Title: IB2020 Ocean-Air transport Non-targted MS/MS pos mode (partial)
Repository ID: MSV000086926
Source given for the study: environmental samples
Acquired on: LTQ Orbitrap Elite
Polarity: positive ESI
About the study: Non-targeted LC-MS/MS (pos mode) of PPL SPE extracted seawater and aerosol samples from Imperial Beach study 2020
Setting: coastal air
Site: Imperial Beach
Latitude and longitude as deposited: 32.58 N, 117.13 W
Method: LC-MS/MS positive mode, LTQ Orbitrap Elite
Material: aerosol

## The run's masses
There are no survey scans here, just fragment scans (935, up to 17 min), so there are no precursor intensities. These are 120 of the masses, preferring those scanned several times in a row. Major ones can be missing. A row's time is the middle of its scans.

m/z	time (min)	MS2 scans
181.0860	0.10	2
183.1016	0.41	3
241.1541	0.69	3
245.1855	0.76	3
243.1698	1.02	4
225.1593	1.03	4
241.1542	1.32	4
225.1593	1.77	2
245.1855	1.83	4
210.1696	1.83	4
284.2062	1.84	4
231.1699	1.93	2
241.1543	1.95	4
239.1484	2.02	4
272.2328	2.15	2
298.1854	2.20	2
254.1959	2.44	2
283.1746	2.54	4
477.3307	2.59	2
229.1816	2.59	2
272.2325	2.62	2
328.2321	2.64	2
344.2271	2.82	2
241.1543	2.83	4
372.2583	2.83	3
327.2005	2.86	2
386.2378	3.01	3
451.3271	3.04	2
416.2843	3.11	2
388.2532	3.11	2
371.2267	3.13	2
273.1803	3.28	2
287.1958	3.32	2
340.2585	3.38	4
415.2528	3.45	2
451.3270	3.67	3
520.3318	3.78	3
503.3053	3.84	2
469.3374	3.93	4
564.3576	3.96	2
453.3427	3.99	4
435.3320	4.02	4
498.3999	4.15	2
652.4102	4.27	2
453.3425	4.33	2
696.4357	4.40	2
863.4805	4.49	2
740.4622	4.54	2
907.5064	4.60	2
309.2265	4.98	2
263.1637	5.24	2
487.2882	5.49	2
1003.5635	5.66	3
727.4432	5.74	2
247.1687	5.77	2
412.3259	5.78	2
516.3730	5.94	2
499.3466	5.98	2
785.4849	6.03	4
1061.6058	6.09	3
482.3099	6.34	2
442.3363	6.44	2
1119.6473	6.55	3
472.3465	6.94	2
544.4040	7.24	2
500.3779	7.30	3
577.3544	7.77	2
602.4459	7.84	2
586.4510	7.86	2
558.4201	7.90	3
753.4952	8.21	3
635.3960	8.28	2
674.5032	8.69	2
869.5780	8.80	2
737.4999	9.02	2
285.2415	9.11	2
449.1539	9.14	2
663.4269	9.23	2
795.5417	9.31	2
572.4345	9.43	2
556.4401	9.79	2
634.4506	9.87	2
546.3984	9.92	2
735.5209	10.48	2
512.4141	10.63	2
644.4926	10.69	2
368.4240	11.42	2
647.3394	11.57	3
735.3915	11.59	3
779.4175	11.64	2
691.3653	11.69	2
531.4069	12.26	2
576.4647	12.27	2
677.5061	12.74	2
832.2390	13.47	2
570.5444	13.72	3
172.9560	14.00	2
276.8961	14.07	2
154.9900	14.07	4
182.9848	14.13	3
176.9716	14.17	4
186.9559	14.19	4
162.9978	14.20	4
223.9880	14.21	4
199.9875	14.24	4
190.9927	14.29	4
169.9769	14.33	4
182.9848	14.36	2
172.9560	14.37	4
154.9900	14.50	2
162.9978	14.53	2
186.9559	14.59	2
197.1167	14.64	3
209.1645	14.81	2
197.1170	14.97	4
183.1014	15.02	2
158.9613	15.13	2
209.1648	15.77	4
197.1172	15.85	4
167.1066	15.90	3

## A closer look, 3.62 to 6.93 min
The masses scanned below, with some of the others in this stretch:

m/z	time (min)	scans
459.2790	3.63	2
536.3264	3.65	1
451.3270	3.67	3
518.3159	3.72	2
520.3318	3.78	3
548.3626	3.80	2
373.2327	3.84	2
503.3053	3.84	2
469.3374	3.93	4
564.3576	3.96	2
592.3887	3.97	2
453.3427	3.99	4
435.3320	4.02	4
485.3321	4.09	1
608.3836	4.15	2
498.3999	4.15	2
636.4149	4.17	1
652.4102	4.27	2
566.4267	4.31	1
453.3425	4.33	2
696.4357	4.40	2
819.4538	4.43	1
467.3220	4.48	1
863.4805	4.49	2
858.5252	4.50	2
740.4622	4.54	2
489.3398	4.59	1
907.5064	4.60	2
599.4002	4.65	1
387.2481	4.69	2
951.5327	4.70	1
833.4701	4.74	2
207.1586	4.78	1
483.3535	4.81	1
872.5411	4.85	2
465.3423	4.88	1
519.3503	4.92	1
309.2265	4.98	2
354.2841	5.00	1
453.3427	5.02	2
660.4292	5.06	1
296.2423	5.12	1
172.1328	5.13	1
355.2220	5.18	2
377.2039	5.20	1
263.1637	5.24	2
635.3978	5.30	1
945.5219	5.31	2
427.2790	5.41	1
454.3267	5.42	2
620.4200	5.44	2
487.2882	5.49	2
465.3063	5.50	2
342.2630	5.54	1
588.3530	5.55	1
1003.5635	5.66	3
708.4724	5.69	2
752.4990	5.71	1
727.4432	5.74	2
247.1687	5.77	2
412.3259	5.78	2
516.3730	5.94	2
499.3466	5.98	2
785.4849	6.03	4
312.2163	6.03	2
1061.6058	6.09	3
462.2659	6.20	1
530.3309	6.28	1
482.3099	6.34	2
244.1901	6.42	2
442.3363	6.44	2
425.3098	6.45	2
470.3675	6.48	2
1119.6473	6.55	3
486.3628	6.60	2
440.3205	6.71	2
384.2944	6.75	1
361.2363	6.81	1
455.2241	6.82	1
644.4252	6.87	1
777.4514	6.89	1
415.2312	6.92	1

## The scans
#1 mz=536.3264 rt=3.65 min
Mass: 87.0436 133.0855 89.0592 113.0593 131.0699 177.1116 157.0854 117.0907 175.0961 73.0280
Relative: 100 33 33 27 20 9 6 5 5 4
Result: C22H50NO13+; most likely C22H46O13 as [M+NH4]+. No structure assigned. (p = 0.84). Class: Organooxygen compounds.
Peak assignments: 177.1116 = C8H17O4+; 175.0961 = C8H15O4+; 157.0854 = C8H13O3+; 133.0855 = C6H13O3+; 131.0699 = C6H11O3+; 117.0907 = C6H13O2+; 113.0593 = C6H9O2+; 89.0592 = C4H9O2+; 87.0436 = C4H7O2+

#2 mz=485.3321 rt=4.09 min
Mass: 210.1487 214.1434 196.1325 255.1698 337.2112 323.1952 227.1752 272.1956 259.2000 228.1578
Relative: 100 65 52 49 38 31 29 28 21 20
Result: Ion formula probably C24H45N4O6+. (p = 0.59).
Peak assignments: 337.2112 = C18H29N2O4+; 323.1952 = C17H27N2O4+; 272.1956 = C13H26N3O3+; 259.2000 = C13H27N2O3+; 255.1698 = C13H23N2O3+; 228.1578 = C12H22NO3+; 227.1752 = C12H23N2O2+; 214.1434 = C11H20NO3+; 210.1487 = C12H20NO2+; 196.1325 = C11H18NO2+

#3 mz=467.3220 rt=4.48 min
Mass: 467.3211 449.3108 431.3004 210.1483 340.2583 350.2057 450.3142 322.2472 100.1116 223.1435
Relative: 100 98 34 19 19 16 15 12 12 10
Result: C24H43N4O5+; most likely C24H42N4O5 as [M+H]+. No structure assigned. (p = 0.89).
Peak assignments: 467.3211 = C24H43N4O5+ precursor; 449.3108 = C24H41N4O4+ (H2O lost); 431.3004 = C24H39N4O3+ (2 H2O lost); 350.2057 = C18H28N3O4+; 340.2583 = C18H34N3O3+; 322.2472 = C18H32N3O2+; 223.1435 = C12H19N2O2+; 210.1483 = C12H20NO2+; 100.1116 = C6H14N+

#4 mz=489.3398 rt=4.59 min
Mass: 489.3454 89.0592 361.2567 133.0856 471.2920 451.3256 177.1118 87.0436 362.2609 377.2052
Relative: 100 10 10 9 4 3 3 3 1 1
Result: By mass alone: 133.0856 C6H13O3+, 89.0592 C4H9O2+, 87.0436 C4H7O2+. Possible markers: 133.0856 (polyethylene glycol unit), 89.0592 (polyethylene glycol unit). Tentative formulas, best first: C26H49O8+, score 0.29.

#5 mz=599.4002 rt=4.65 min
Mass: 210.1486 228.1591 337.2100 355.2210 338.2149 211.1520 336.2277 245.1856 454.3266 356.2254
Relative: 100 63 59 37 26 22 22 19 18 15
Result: C30H55N4O8+; most likely C30H54N4O8 as [M+H]+. No structure assigned. (p = 0.97).
Peak assignments: 454.3266 = C24H44N3O5+; 355.2210 = C18H31N2O5+; 336.2277 = C18H30N3O3+; 245.1856 = C12H25N2O3+; 228.1591 = C12H22NO3+; 210.1486 = C12H20NO2+
Ranked candidates for C30H54N4O8 [M+H]+: O=C(O)CCCCC(=O)NCCCCCCNC(=O)CCCCC(=O)NCCCCCCNC(=O)CCCCC(=O)O (in silico) 0.10; something else 0.90

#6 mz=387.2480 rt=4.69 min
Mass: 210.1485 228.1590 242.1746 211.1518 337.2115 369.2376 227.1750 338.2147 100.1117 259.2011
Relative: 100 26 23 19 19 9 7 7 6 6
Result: C19H35N2O6+; most likely C19H34N2O6 as [M+H]+. No structure assigned. (p = 0.96).
Peak assignments: 369.2376 = C19H33N2O5+ (H2O lost); 337.2115 = C18H29N2O4+; 259.2011 = C13H27N2O3+; 242.1746 = C13H24NO3+; 228.1590 = C12H22NO3+; 227.1750 = C12H23N2O2+; 210.1485 = C12H20NO2+; 100.1117 = C6H14N+

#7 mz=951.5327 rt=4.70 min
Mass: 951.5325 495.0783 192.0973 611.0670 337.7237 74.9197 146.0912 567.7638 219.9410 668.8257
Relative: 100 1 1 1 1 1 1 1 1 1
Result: Ion formula probably C41H84NaO22+. This ion alone may not settle the call.

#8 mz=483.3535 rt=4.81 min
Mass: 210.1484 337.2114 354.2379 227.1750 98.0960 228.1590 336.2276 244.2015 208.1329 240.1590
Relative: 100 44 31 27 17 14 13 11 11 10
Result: C25H47N4O5+; most likely C25H46N4O5 as [M+H]+. No structure assigned. (p = 0.87).
Peak assignments: 354.2379 = C18H32N3O4+; 337.2114 = C18H29N2O4+; 336.2276 = C18H30N3O3+; 244.2015 = C12H26N3O2+; 240.1590 = C13H22NO3+; 228.1590 = C12H22NO3+; 227.1750 = C12H23N2O2+; 210.1484 = C12H20NO2+; 208.1329 = C12H18NO2+; 98.0960 = C6H12N+

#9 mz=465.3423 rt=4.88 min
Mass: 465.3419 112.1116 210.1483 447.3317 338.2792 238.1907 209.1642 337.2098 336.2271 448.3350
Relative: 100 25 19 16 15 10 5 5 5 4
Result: Comes out with scan 8, and the two masses fit one molecule, C25H46N4O5, as [M+H]+ there and [M+H-H2O]+ here. That would make the ion C25H45N4O4+.
Peak assignments: 465.3419 = C25H45N4O4+ precursor; 447.3317 = C25H43N4O3+ (H2O lost); 338.2792 = C19H36N3O2+; 336.2271 = C18H30N3O3+; 238.1907 = C13H24N3O+; 210.1483 = C12H20NO2+; 209.1642 = C12H21N2O+; 112.1116 = C7H14N+

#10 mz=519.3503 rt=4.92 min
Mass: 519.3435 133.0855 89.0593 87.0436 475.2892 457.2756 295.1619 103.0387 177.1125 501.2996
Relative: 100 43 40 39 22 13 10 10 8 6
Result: By mass alone: 133.0855 C6H13O3+, 103.0387 C4H7O3+, 89.0593 C4H9O2+, 87.0436 C4H7O2+. Possible markers: 133.0855 (polyethylene glycol unit), 89.0593 (polyethylene glycol unit).

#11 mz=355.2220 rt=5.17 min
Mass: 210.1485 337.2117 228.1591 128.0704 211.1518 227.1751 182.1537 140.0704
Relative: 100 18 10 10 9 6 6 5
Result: C18H31N2O5+; most likely C18H30N2O5 as [M+H]+. No structure assigned. (p = 0.70).
Peak assignments: 337.2117 = C18H29N2O4+ (H2O lost); 228.1591 = C12H22NO3+; 227.1751 = C12H23N2O2+; 210.1485 = C12H20NO2+; 182.1537 = C11H20NO+; 140.0704 = C7H10NO2+; 128.0704 = C6H10NO2+

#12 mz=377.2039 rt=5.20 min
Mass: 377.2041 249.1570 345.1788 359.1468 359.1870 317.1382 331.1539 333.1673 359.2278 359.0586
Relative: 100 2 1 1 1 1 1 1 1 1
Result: Elutes with scan 11, and together they fit one molecule, C18H30N2O5, as [M+H]+ there and [M+Na]+ here. The ion is then C18H30N2NaO5+.

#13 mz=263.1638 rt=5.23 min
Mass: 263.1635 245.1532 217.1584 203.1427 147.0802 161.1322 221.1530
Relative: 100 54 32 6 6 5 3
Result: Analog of Terrecyclic Acid (C=C1C(=O)CC2C3CCC(C(=O)O)C12CC3(C)C); mass difference +14.0157, +CH2. (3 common, 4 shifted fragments) Ion C16H23O3+, neutral C16H22O3. The link is tentative.
Peak assignments: 263.1635 = C16H23O3+ precursor; 245.1532 = C16H21O2+ (H2O lost); 221.1530 = C14H21O2+ (C2H2O lost); 217.1584 = C15H21O+ (CH2O2 lost); 203.1427 = C14H19O+ (C2H4O2 lost); 161.1322 = C12H17+; 147.0802 = C10H11O+

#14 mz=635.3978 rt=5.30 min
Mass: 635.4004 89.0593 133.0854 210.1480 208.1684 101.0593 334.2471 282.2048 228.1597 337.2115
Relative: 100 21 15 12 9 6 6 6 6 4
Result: C31H56N4NaO8+; most likely C31H56N4O8 as [M+Na]+. No structure assigned. This ion alone may not settle the call. (p = 0.81).
Peak assignments: 635.4004 = C31H56N4NaO8+ precursor; 337.2115 = C18H29N2O4+; 334.2471 = C19H32N3O2+; 282.2048 = C16H28NO3+; 228.1597 = C13H21N2Na+•; 210.1480 = C12H20NO2+; 208.1684 = C13H22NO+; 101.0593 = C5H9O2+

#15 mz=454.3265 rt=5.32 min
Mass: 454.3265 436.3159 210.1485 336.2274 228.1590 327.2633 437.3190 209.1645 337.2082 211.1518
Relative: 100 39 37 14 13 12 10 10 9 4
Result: C24H44N3O5+; most likely C24H43N3O5 as [M+H]+. No structure assigned. (p = 0.99).
Peak assignments: 454.3265 = C24H44N3O5+ precursor; 436.3159 = C24H42N3O4+ (H2O lost); 336.2274 = C18H30N3O3+; 327.2633 = C18H35N2O3+; 228.1590 = C12H22NO3+; 210.1485 = C12H20NO2+; 209.1645 = C12H21N2O+

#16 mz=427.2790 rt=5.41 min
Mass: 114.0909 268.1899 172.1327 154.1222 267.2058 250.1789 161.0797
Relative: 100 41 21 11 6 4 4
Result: C22H39N2O6+; most likely C22H38N2O6 as [M+H]+. No structure assigned. (p = 0.87). Class: Carboxylic acids and derivatives.
Peak assignments: 268.1899 = C15H26NO3+; 267.2058 = C15H27N2O2+; 250.1789 = C15H24NO2+; 172.1327 = C9H18NO2+; 161.0797 = C7H13O4+; 154.1222 = C9H16NO+; 114.0909 = C6H12NO+

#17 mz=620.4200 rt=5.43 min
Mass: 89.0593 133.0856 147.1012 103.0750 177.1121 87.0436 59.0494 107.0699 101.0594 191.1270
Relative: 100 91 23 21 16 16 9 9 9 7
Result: C28H62NO13+; most likely C28H58O13 as [M+NH4]+. No structure assigned. (p = 0.96). Class: Organooxygen compounds.
Peak assignments: 191.1270 = C9H19O4+; 177.1121 = C8H17O4+; 147.1012 = C7H15O3+; 133.0856 = C6H13O3+; 107.0699 = C4H11O3+; 103.0750 = C5H11O2+; 101.0594 = C5H9O2+; 89.0593 = C4H9O2+; 87.0436 = C4H7O2+; 59.0494 = C3H7O+

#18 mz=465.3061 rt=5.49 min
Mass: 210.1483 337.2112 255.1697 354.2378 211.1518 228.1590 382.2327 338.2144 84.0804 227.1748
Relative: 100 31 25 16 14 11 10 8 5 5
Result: Ion formula probably C24H41N4O5+. (p = 0.51).
Peak assignments: 382.2327 = C19H32N3O5+ (C5H9N lost); 354.2378 = C18H32N3O4+; 337.2112 = C18H29N2O4+; 255.1697 = C13H23N2O3+; 228.1590 = C12H22NO3+; 227.1748 = C12H23N2O2+; 210.1483 = C12H20NO2+; 84.0804 = C5H10N+

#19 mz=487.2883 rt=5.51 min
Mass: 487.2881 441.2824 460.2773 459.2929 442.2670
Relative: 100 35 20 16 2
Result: Losses from the precursor: HCN to 460.2773, CO to 459.2929, CH2O2 to 441.2824.

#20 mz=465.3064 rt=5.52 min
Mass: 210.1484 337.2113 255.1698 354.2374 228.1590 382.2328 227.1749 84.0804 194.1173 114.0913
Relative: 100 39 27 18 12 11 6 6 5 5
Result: Ion formula probably C24H41N4O5+. (p = 0.51).
Peak assignments: 382.2328 = C19H32N3O5+ (C5H9N lost); 354.2374 = C18H32N3O4+; 337.2113 = C18H29N2O4+; 255.1698 = C13H23N2O3+; 228.1590 = C12H22NO3+; 227.1749 = C12H23N2O2+; 210.1484 = C12H20NO2+; 194.1173 = C11H16NO2+; 114.0913 = C6H12NO+; 84.0804 = C5H10N+

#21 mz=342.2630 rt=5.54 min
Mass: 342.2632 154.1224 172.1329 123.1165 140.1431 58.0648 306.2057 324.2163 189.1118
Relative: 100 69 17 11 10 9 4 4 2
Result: Composition C19H36NO4+; not identified further. (p = 0.99).
Peak assignments: 342.2632 = C19H36NO4+ precursor; 172.1329 = C9H18NO2+; 154.1224 = C9H16NO+; 140.1431 = C9H18N+; 123.1165 = C9H15+; 58.0648 = C3H8N+

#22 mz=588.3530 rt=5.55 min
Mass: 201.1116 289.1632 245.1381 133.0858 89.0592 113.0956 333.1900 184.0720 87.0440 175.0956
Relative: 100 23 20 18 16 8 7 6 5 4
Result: By mass alone: 133.0858 C6H13O3+, 113.0956 C7H13O+, 89.0592 C4H9O2+, 87.0440 C4H7O2+. Possible markers: 133.0858 (polyethylene glycol unit), 89.0592 (polyethylene glycol unit). Tentative formulas, best first: C33H50NO8+, score 0.15.

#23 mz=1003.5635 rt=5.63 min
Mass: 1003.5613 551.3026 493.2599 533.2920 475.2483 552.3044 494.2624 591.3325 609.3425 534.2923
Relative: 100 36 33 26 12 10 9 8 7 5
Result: Unknown.

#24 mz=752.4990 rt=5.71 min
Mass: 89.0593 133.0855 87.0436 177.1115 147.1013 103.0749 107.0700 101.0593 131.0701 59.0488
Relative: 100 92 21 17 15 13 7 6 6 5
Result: C34H74NO16+; most likely C34H70O16 as [M+NH4]+. No structure assigned. (p = 0.83). Class: Organooxygen compounds.
Peak assignments: 177.1115 = C8H17O4+; 147.1013 = C7H15O3+; 133.0855 = C6H13O3+; 131.0701 = C6H11O3+; 107.0700 = C4H11O3+; 103.0749 = C5H11O2+; 101.0593 = C5H9O2+; 89.0593 = C4H9O2+; 87.0436 = C4H7O2+; 59.0488 = C3H7O+

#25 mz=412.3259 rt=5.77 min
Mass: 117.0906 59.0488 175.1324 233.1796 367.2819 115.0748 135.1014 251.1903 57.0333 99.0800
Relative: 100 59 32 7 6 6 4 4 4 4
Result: C20H46NO7+; most likely C20H42O7 as [M+NH4]+. No structure assigned. (p = 0.97). Class: Organooxygen compounds.
Peak assignments: 175.1324 = C9H19O3+; 135.1014 = C6H15O3+; 117.0906 = C6H13O2+; 115.0748 = C6H11O2+; 59.0488 = C3H7O+; 57.0333 = C3H5O+
Ranked candidates for C20H42O7 [M+NH4]+: CCOC(C)COC(C)COC(C)COC(C)COC(C)COC(C)CO 0.24; CCOCC(C)OCC(C)OCC(C)OCC(C)OCC(C)OCC(C)O 0.20; something else 0.56

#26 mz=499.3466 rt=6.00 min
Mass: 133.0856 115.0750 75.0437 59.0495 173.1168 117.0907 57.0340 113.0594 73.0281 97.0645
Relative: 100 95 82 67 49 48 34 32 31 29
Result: Composition C24H51O10+; not identified further. (p = 0.99).
Peak assignments: 173.1168 = C9H17O3+; 133.0856 = C6H13O3+; 117.0907 = C6H13O2+; 115.0750 = C6H11O2+; 113.0594 = C6H9O2+; 97.0645 = C6H9O+; 75.0437 = C3H7O2+; 73.0281 = C3H5O2+; 59.0495 = C3H7O+; 57.0340 = C3H5O+

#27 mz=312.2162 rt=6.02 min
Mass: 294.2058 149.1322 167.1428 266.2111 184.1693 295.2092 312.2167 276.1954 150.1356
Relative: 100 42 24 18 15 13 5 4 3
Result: Composition C17H30NO4+; not identified further. (p = 1.00).
Peak assignments: 312.2167 = C17H30NO4+ precursor; 294.2058 = C17H28NO3+ (H2O lost); 276.1954 = C17H26NO2+ (2 H2O lost); 266.2111 = C16H28NO2+ (CH2O2 lost); 184.1693 = C11H22NO+; 167.1428 = C11H19O+; 149.1322 = C11H17+

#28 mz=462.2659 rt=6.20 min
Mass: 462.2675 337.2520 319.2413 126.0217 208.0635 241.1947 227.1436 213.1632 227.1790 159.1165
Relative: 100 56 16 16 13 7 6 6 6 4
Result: Level 3: related to the [M+H-2H2O]+ ion of Taurodeoxycholic acid, CC(CCC(=O)NCCS(=O)(=O)O)C1CCC2C3CCC4CC(O)CCC4(C)C3CC(O)C12C, with -H2 (-2.0157 Da). (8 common, 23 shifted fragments) That gives C26H40NO4S+. Treat the relationship as a lead only.
Peak assignments: 462.2675 = C26H40NO4S+ precursor; 337.2520 = C24H33O+; 319.2413 = C24H31+; 241.1947 = C18H25+; 227.1790 = C17H23+; 213.1632 = C16H21+; 208.0635 = C7H14NO4S+; 159.1165 = C12H15+; 126.0217 = C2H8NO3S+

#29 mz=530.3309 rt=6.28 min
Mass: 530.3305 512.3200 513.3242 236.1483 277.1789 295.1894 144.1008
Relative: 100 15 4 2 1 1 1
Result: Formula only (level 4): C27H47NO9, [M+H]+.
Peak assignments: 530.3305 = C27H48NO9+ precursor; 512.3200 = C27H46NO8+ (H2O lost); 295.1894 = C17H27O4+; 277.1789 = C17H25O3+; 236.1483 = C10H22NO5+; 144.1008 = C7H14NO2+

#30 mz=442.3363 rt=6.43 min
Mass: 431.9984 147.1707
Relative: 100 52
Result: Composition C21H48NO8+; not identified further. This scan alone may not settle the call.

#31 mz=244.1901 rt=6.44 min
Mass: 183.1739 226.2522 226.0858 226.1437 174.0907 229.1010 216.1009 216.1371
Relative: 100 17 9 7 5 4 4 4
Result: Ion formula probably C13H26NO3+. (p = 0.55).
Peak assignments: 183.1739 = C12H23O+ (CH3NO2 lost)

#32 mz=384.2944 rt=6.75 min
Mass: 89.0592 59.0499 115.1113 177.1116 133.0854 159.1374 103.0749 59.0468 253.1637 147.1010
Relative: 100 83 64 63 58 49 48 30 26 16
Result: C18H42NO7+; most likely C18H38O7 as [M+NH4]+. No structure assigned. (p = 0.95). Class: Organooxygen compounds.
Peak assignments: 253.1637 = C11H25O6+; 177.1116 = C8H17O4+; 159.1374 = C9H19O2+; 147.1010 = C7H15O3+; 133.0854 = C6H13O3+; 115.1113 = C7H15O+; 103.0749 = C5H11O2+; 89.0592 = C4H9O2+; 59.0499 = C3H7O+

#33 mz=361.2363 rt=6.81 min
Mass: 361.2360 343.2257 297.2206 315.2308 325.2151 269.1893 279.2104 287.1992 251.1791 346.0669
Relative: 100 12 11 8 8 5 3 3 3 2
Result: C22H33O4+; most likely C22H32O4 as [M+H]+. No structure assigned. (p = 0.92).
Peak assignments: 361.2360 = C22H33O4+ precursor; 343.2257 = C22H31O3+ (H2O lost); 325.2151 = C22H29O2+ (2 H2O lost); 315.2308 = C21H31O2+ (CH2O2 lost); 297.2206 = C21H29O+ (CH2O2 + H2O lost); 287.1992 = C19H27O2+ (C3H6O2 lost); 279.2104 = C21H27+; 269.1893 = C19H25O+ (C3H8O3 lost); 251.1791 = C19H23+
Ranked candidates for C22H32O4 [M+H]+: CC(C(=O)O)C1CCC2C3CCC4CC5CCC4(C)C3(O5)C(=O)CC12C 0.19; CC(C(=O)O)C1CCC2C3CCC4CC(=O)CCC4(C)C3C(=O)CC12C 0.06; CC(C(=O)O)C1CCC2C3CCC4CC(O)CCC4(C)C3=CC(=O)C12C 0.05; something else 0.70

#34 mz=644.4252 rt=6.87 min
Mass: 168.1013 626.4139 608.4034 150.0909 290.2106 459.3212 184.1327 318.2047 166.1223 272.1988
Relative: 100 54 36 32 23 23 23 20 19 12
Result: Ion formula probably C36H58N3O7+. This ion alone may not settle the call. (p = 0.53).
Peak assignments: 626.4139 = C36H56N3O6+ (H2O lost); 608.4034 = C36H54N3O5+ (2 H2O lost); 459.3212 = C27H43N2O4+; 318.2047 = C19H28NO3+; 290.2106 = C18H28NO2+; 184.1327 = C10H18NO2+; 168.1013 = C9H14NO2+; 166.1223 = C10H16NO+; 150.0909 = C9H12NO+

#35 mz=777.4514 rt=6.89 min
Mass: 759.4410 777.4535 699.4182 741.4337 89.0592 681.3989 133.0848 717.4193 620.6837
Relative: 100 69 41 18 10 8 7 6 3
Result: Losses from the precursor: H2O to 759.4410. By mass alone: 89.0592 C4H9O2+.

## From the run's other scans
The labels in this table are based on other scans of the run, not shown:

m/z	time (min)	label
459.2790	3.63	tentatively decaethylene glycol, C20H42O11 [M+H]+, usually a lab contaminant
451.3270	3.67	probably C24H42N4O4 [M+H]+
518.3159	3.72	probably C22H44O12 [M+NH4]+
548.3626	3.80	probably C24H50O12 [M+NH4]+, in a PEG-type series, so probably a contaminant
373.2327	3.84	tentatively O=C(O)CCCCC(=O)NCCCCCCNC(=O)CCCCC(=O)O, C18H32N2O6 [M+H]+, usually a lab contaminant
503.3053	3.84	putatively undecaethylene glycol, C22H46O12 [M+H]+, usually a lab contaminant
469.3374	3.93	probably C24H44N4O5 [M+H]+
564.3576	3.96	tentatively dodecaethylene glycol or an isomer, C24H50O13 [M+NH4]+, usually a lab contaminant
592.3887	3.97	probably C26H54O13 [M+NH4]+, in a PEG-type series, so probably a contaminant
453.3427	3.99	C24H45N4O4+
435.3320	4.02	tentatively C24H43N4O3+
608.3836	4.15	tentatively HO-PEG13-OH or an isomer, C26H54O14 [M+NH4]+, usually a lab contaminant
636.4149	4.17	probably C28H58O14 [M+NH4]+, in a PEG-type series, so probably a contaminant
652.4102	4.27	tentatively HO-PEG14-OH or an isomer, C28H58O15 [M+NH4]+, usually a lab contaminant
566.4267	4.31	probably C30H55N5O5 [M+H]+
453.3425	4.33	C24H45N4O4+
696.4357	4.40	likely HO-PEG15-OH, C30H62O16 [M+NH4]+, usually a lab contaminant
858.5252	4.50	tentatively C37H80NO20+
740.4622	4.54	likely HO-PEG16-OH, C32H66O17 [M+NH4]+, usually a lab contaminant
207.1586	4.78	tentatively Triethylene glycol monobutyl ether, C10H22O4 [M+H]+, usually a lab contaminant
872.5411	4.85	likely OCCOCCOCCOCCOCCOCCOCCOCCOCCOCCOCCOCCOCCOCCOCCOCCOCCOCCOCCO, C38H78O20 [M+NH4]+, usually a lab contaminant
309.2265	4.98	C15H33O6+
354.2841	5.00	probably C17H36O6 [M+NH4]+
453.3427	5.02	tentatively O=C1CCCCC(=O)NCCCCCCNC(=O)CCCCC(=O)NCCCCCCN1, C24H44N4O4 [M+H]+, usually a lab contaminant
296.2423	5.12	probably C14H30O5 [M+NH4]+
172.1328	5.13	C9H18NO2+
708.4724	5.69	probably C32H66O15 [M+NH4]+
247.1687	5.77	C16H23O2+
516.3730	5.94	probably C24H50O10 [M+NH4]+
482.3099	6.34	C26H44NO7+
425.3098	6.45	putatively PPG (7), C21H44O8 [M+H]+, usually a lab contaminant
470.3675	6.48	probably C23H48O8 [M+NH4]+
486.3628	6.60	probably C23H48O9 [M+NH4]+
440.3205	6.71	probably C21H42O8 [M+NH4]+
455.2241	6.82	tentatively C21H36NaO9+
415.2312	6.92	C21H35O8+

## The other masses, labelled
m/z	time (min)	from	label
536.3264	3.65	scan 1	probably C22H46O13 [M+NH4]+
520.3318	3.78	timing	probably [M+NH4]+ of the molecule that gives 503.3053 (putatively undecaethylene glycol), usually a lab contaminant
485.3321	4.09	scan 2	tentatively C24H45N4O6+
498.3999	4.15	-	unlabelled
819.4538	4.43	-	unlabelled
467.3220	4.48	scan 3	probably C24H42N4O5 [M+H]+
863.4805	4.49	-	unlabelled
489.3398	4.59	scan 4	unlabelled
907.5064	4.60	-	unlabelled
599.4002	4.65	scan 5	probably C30H54N4O8 [M+H]+
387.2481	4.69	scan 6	probably C19H34N2O6 [M+H]+
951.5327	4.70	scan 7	tentatively C41H84NaO22+
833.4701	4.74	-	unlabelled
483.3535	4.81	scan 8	probably C25H46N4O5 [M+H]+
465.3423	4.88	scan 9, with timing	probably [M+H-H2O]+ of the molecule that gives 483.3535 (C25H46N4O5)
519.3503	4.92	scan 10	unlabelled
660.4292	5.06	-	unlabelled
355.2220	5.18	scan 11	probably C18H30N2O5 [M+H]+
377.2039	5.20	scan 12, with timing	probably [M+Na]+ of the molecule that gives 355.2220 (C18H30N2O5)
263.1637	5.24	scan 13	C16H23O3+
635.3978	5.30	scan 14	probably C31H56N4O8 [M+Na]+
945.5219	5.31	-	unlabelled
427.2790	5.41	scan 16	probably C22H38N2O6 [M+H]+
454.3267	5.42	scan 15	probably C24H43N3O5 [M+H]+
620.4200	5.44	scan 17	probably C28H58O13 [M+NH4]+
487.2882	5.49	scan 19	unlabelled
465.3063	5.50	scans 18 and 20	tentatively C24H41N4O5+
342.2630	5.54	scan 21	C19H36NO4+
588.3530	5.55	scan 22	unlabelled
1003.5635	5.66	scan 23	unlabelled
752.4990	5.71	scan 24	probably C34H70O16 [M+NH4]+
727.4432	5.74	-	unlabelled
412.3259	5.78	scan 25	probably C20H42O7 [M+NH4]+
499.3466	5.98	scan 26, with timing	probably [M+H]+ of the molecule that gives 516.3730 (C24H50O10)
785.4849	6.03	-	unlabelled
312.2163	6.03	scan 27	C17H30NO4+
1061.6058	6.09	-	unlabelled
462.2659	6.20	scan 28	C26H40NO4S+
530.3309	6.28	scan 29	probably C27H47NO9 [M+H]+
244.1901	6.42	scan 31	tentatively C13H26NO3+
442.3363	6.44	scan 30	probably C21H48NO8+
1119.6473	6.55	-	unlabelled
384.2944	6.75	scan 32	probably C18H38O7 [M+NH4]+, in a PEG-type series, so probably a contaminant
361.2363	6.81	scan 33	probably C22H32O4 [M+H]+
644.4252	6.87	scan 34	tentatively C36H58N3O7+
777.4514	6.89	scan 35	unlabelled

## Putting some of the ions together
- At 3.84 min, 2 masses probably come from one molecule, putatively undecaethylene glycol (C22H46O12), usually a lab contaminant: 503.3053 [M+H]+ and 520.3318 [M+NH4]+.
- At 4.81 min, 2 masses probably come from one molecule, C25H46N4O5: 483.3535 [M+H]+ and 465.3423 [M+H-H2O]+.
- At 5.18 min, 2 masses probably come from one molecule, C18H30N2O5: 355.2220 [M+H]+ and 377.2039 [M+Na]+.
- At 5.94 min, 2 masses probably come from one molecule, C24H50O10: 516.3730 [M+NH4]+ and 499.3466 [M+H]+.